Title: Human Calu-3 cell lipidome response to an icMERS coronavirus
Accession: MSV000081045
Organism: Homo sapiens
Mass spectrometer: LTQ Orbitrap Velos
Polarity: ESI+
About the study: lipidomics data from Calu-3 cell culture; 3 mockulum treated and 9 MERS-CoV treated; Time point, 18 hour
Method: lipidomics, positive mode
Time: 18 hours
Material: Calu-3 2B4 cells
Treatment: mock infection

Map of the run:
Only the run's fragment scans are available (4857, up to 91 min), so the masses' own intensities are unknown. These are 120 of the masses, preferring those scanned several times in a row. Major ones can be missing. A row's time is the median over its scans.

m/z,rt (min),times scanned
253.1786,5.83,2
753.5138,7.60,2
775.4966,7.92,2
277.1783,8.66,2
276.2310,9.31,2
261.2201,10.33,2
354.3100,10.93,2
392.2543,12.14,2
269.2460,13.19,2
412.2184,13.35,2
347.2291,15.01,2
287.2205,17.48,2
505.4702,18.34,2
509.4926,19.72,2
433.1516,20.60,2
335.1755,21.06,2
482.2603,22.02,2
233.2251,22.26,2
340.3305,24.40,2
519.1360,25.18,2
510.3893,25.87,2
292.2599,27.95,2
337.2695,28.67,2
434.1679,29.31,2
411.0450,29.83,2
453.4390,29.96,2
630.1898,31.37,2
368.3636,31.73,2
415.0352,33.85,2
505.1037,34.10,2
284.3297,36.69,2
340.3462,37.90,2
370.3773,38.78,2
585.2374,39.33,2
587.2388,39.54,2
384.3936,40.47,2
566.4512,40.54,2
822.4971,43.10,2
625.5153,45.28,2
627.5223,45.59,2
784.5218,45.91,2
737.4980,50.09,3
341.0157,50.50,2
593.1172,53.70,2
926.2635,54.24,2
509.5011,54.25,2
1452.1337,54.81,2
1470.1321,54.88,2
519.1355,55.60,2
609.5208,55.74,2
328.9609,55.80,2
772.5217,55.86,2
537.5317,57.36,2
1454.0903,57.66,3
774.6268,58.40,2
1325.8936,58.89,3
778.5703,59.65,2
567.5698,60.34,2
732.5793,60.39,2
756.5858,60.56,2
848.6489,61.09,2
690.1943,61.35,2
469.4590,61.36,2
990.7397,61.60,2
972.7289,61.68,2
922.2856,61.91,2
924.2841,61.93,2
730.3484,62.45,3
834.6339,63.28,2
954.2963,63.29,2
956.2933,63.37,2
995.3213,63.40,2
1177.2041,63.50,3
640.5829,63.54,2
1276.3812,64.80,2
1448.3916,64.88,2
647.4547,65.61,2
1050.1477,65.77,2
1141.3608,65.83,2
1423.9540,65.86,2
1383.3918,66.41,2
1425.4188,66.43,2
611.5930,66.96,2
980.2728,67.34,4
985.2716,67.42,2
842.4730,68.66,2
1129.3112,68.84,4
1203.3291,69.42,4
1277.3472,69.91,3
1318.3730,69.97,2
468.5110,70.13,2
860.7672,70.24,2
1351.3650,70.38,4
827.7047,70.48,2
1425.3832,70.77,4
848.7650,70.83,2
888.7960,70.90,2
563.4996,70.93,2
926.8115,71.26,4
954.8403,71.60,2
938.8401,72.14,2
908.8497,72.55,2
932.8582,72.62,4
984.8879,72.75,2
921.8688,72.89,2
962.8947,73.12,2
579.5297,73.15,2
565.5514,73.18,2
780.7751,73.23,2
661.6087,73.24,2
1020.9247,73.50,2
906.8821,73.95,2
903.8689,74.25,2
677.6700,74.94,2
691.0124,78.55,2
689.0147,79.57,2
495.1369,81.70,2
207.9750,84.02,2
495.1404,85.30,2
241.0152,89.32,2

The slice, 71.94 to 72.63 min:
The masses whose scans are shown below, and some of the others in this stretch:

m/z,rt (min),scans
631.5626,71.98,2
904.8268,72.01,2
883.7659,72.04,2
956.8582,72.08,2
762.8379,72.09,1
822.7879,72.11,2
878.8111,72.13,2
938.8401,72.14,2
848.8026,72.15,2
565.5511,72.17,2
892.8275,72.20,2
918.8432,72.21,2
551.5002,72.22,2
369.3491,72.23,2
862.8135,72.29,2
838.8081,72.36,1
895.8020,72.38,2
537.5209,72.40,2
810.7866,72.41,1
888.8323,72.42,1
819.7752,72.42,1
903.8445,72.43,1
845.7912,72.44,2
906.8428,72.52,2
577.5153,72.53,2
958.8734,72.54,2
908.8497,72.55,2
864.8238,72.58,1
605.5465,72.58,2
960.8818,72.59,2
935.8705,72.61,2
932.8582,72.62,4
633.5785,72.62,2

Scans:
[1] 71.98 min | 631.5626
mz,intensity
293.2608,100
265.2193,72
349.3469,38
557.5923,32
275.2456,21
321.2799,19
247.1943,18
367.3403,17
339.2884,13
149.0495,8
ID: Best ion formula, uncertain: C41H75O4+. Much of the strong signal is not assigned to this ion.

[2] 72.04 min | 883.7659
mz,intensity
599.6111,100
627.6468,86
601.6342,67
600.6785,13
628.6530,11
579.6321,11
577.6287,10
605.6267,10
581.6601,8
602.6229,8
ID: The ion is C55H104NaO6+. A better scan would help confirm this.

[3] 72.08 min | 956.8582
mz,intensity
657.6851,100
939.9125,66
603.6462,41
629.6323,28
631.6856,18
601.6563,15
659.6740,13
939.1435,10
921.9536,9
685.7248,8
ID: Best ion formula, uncertain: C61H114NO6+.

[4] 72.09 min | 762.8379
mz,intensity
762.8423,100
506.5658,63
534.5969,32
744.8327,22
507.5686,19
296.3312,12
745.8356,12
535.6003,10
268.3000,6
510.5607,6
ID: [M]+ of C52H108NO; a weak lead is hexadecyl-hydroxy-dioctadecylazanium, CCCCCCCCCCCCCCCCCC[N+](O)(CCCCCCCCCCCCCCCC)CCCCCCCCCCCCCCCCCC or something close to it.
Peak assignments:
- 268.3000 C18H38N+
- 296.3312 C20H42N+
- 506.5658 C35H72N+
- 510.5607 C34H72NO+
- 534.5969 C37H76N+
- 744.8327 C52H106N+ (loss of H2O)
- 762.8423 C52H108NO+ precursor

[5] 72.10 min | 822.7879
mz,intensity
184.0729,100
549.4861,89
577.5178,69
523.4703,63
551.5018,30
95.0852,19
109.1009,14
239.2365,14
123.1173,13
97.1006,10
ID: By mass alone: 123.1173 C9H15+, 109.1009 C8H13+, 97.1006 C7H13+, 95.0852 C7H11+. No formula scored well. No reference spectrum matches.

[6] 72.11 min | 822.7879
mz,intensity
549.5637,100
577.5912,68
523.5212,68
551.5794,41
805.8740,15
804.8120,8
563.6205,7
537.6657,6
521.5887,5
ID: Best ion formula, uncertain: C52H104NO5+. A better scan would help confirm this.

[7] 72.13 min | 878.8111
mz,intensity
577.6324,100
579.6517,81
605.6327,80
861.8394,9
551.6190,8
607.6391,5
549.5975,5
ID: Best ion formula, uncertain: C55H108NO6+. A better scan would help confirm this.

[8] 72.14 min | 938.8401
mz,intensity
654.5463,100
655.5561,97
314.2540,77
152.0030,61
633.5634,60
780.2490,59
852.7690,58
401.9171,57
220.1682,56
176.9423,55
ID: Best ion formula, uncertain: C61H110NO5+. The selected precursor is its M+2 isotope peak.

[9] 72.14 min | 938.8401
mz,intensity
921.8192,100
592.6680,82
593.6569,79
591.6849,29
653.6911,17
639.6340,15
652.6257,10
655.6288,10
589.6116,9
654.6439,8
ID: Best ion formula, uncertain: C61H110NO5+. The selected precursor is its M+2 isotope peak.

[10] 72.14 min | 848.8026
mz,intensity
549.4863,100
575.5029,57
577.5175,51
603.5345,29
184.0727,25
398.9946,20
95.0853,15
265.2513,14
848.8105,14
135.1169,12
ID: Best ion formula, uncertain: C54H106NO5+.
Peak assignments:
- 95.0853 C7H11+
- 135.1169 C10H15+
- 265.2513 C18H33O+
- 549.4863 C35H65O4+
- 577.5175 C37H69O4+
- 848.8105 C54H106NO5+ precursor

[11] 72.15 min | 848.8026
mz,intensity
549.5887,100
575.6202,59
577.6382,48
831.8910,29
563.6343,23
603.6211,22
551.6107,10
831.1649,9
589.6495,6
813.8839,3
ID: Best ion formula, uncertain: C54H106NO5+. A better scan would help confirm this.

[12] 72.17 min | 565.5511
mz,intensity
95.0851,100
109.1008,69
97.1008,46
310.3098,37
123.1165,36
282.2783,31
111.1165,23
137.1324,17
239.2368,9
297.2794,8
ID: By mass alone: 137.1324 C10H17+, 123.1165 C9H15+, 111.1165 C8H15+, 109.1008 C8H13+, 97.1008 C7H13+, 95.0851 C7H11+. Formula candidates: C37H73O3+, score 0.46. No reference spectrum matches.

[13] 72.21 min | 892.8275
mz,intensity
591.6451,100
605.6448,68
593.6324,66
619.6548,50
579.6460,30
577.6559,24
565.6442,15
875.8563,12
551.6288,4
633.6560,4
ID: The ion is C56H110NO6+. A better scan would help confirm this.

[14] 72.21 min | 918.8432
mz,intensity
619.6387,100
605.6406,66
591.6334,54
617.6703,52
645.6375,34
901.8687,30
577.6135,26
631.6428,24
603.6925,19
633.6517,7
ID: Best ion formula, uncertain: C58H112NO6+.

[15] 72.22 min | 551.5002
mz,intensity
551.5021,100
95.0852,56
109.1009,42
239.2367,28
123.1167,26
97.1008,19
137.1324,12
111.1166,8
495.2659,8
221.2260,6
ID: The ion is C35H67O4+. Class: Glycerolipids.
Peak assignments:
- 95.0852 C7H11+
- 97.1008 C7H13+
- 109.1009 C8H13+
- 111.1166 C8H15+
- 123.1167 C9H15+
- 137.1324 C10H17+
- 221.2260 C16H29+
- 239.2367 C16H31O+
- 551.5021 C35H67O4+ precursor

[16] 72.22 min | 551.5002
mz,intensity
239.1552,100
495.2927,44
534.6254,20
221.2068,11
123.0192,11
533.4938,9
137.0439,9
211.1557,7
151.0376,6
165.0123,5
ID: The ion is C35H67O4+. A better scan would help confirm this.

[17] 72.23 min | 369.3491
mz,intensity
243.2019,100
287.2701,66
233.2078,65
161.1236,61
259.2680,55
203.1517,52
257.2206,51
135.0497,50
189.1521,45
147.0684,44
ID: The ion is C27H45+. A better scan would help confirm this. Much of the strong signal is not assigned to this ion.

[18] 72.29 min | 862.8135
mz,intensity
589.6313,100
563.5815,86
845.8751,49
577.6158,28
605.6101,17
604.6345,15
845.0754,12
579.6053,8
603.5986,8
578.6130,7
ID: Best ion formula, uncertain: C55H108NO5+. A better scan would help confirm this.

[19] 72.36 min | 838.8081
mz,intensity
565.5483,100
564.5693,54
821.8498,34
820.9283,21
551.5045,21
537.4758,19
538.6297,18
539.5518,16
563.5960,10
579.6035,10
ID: Best ion formula, uncertain: C53H106NO5+. The selected precursor is its M+2 isotope peak.

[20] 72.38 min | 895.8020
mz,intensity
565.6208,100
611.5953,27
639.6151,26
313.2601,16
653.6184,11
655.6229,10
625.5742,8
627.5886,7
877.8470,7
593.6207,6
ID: The ion is C59H107O5+. A better scan would help confirm this. Much of the strong signal is not assigned to this ion.

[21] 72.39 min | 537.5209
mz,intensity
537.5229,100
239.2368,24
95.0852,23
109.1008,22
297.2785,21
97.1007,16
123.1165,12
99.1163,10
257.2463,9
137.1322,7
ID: Formula candidates: C35H69O3+, score 0.86. The first would be C35H68O3 as [M+H]+. If C35H69O3+: peaks explained: 297.2785 C19H37O2+, 257.2463 C16H33O2+, 239.2368 C16H31O+, 137.1322 C10H17+, 123.1165 C9H15+, 109.1008 C8H13+, 99.1163 C7H15+, 97.1007 C7H13+, 95.0852 C7H11+. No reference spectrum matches.

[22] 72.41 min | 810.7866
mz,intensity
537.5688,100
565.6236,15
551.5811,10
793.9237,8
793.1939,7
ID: Best ion formula, uncertain: C51H104NO5+. A better scan would help confirm this.

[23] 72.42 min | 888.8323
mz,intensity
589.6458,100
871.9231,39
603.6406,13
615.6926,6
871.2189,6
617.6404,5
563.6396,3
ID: Best ion formula, uncertain: C57H110NO5+. A better scan would help confirm this.

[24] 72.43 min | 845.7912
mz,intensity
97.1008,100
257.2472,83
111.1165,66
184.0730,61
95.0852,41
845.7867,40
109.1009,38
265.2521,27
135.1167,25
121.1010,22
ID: By mass alone: 135.1167 C10H15+, 121.1010 C9H13+, 111.1165 C8H15+, 109.1009 C8H13+, 97.1008 C7H13+, 95.0852 C7H11+. No formula scored well. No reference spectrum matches.

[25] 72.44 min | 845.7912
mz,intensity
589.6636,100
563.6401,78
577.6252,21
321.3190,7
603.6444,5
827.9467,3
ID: Best ion formula, uncertain: C55H105O5+.
Peak assignments:
- 577.6252 C40H81O+
- 589.6636 C42H85+
- 603.6444 C42H83O+

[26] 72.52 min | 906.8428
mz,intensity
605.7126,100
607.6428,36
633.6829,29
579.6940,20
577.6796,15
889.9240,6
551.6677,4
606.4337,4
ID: Best ion formula, uncertain: C57H112NO6+.

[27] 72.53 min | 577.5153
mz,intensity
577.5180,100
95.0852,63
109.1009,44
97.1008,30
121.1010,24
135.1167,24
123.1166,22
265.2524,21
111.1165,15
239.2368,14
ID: The ion is C37H69O4+.
Peak assignments:
- 95.0852 C7H11+
- 97.1008 C7H13+
- 109.1009 C8H13+
- 111.1165 C8H15+
- 121.1010 C9H13+
- 123.1166 C9H15+
- 135.1167 C10H15+
- 239.2368 C16H31O+
- 265.2524 C18H33O+
- 577.5180 C37H69O4+ precursor

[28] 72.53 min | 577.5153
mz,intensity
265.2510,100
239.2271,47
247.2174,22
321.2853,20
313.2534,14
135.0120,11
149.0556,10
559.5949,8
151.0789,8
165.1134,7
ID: Best ion formula, uncertain: C37H69O4+.
Peak assignments:
- 265.2510 C18H33O+
- 313.2534 C22H33O+

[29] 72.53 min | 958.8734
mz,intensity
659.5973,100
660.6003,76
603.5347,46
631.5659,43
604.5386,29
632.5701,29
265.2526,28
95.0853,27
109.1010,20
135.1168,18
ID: Level 3: TG 58:3 | C61H112O6 | [M+NH4]+.
Peak assignments:
- 95.0853 C7H11+
- 109.1010 C8H13+
- 135.1168 C10H15+
- 265.2526 C18H33O+
- 603.5347 C39H71O4+
- 631.5659 C41H75O4+
- 632.5701 C41H76O4+•
- 659.5973 C43H79O4+

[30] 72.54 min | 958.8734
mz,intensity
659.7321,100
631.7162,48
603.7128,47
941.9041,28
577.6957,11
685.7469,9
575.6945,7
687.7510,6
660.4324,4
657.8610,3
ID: The ion is C61H116NO6+. A better scan would help confirm this.

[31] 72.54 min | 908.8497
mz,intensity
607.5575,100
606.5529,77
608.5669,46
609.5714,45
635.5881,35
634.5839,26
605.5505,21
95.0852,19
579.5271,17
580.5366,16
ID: The ion is C57H112NO6+. The selected precursor is its M+2 isotope peak.

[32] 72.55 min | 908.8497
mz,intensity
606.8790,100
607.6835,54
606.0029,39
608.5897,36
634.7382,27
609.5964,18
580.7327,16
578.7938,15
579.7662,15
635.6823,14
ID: Best ion formula, uncertain: C57H112NO6+. The selected precursor is its M+2 isotope peak.

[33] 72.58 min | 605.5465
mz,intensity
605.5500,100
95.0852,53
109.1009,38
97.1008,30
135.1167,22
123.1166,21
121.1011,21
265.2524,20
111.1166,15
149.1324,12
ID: The ion is C39H73O4+. Class: Glycerolipids.
Peak assignments:
- 95.0852 C7H11+
- 97.1008 C7H13+
- 109.1009 C8H13+
- 111.1166 C8H15+
- 121.1011 C9H13+
- 123.1166 C9H15+
- 135.1167 C10H15+
- 149.1324 C11H17+
- 265.2524 C18H33O+
- 605.5500 C39H73O4+ precursor

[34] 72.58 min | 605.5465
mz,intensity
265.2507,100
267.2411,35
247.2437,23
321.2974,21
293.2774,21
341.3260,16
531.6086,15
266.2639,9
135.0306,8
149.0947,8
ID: Best ion formula, uncertain: C39H73O4+.

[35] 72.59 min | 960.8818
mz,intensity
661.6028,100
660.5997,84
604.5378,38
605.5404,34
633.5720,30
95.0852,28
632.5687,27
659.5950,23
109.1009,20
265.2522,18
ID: The ion is C61H116NO6+. The selected precursor is its M+2 isotope peak.

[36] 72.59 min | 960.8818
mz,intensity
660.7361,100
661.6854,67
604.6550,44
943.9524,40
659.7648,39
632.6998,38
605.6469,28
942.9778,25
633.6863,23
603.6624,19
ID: Best ion formula, uncertain: C61H116NO6+. The selected precursor is its M+2 isotope peak.

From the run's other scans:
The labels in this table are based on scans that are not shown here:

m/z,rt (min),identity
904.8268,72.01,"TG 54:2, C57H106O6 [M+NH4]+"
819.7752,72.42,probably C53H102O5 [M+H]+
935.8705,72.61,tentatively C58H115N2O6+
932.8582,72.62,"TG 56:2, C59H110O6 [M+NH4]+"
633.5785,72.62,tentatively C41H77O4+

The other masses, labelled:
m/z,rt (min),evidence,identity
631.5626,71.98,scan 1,tentatively C41H75O4+ (the spectrum may be mixed)
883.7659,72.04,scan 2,probably C55H104NaO6+
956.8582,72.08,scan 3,tentatively C61H114NO6+
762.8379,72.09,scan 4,"tentatively hexadecyl-hydroxy-dioctadecylazanium or an isomer, C52H108NO [M]+, usually a lab contaminant"
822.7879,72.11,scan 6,tentatively C52H104NO5+
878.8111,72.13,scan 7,tentatively C55H108NO6+
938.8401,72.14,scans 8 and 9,perhaps an isotope peak of C61H110NO5+
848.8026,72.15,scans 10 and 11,tentatively C54H106NO5+
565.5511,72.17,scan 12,no label
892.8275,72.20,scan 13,probably C56H110NO6+
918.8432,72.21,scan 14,tentatively C58H112NO6+
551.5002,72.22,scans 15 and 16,C35H67O4+
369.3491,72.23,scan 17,probably C27H45+ (the spectrum may be mixed)
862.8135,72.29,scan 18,tentatively C55H108NO5+
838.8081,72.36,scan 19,perhaps an isotope peak of C53H106NO5+
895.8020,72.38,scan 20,probably C59H107O5+ (the spectrum may be mixed)
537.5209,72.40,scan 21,no label
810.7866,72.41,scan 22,tentatively C51H104NO5+
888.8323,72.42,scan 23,tentatively C57H110NO5+
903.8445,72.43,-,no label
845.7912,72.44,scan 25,tentatively C55H105O5+
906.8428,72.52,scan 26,tentatively C57H112NO6+
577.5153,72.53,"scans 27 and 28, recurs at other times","C37H69O4+ (perhaps background, or a peak's tail)"
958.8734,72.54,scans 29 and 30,"TG 58:3, C61H112O6 [M+NH4]+"
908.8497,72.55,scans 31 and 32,perhaps an isotope peak of C57H112NO6+
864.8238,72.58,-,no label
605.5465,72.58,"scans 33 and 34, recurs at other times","C39H73O4+ (perhaps background, or a peak's tail)"
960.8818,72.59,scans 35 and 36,perhaps an isotope peak of C61H116NO6+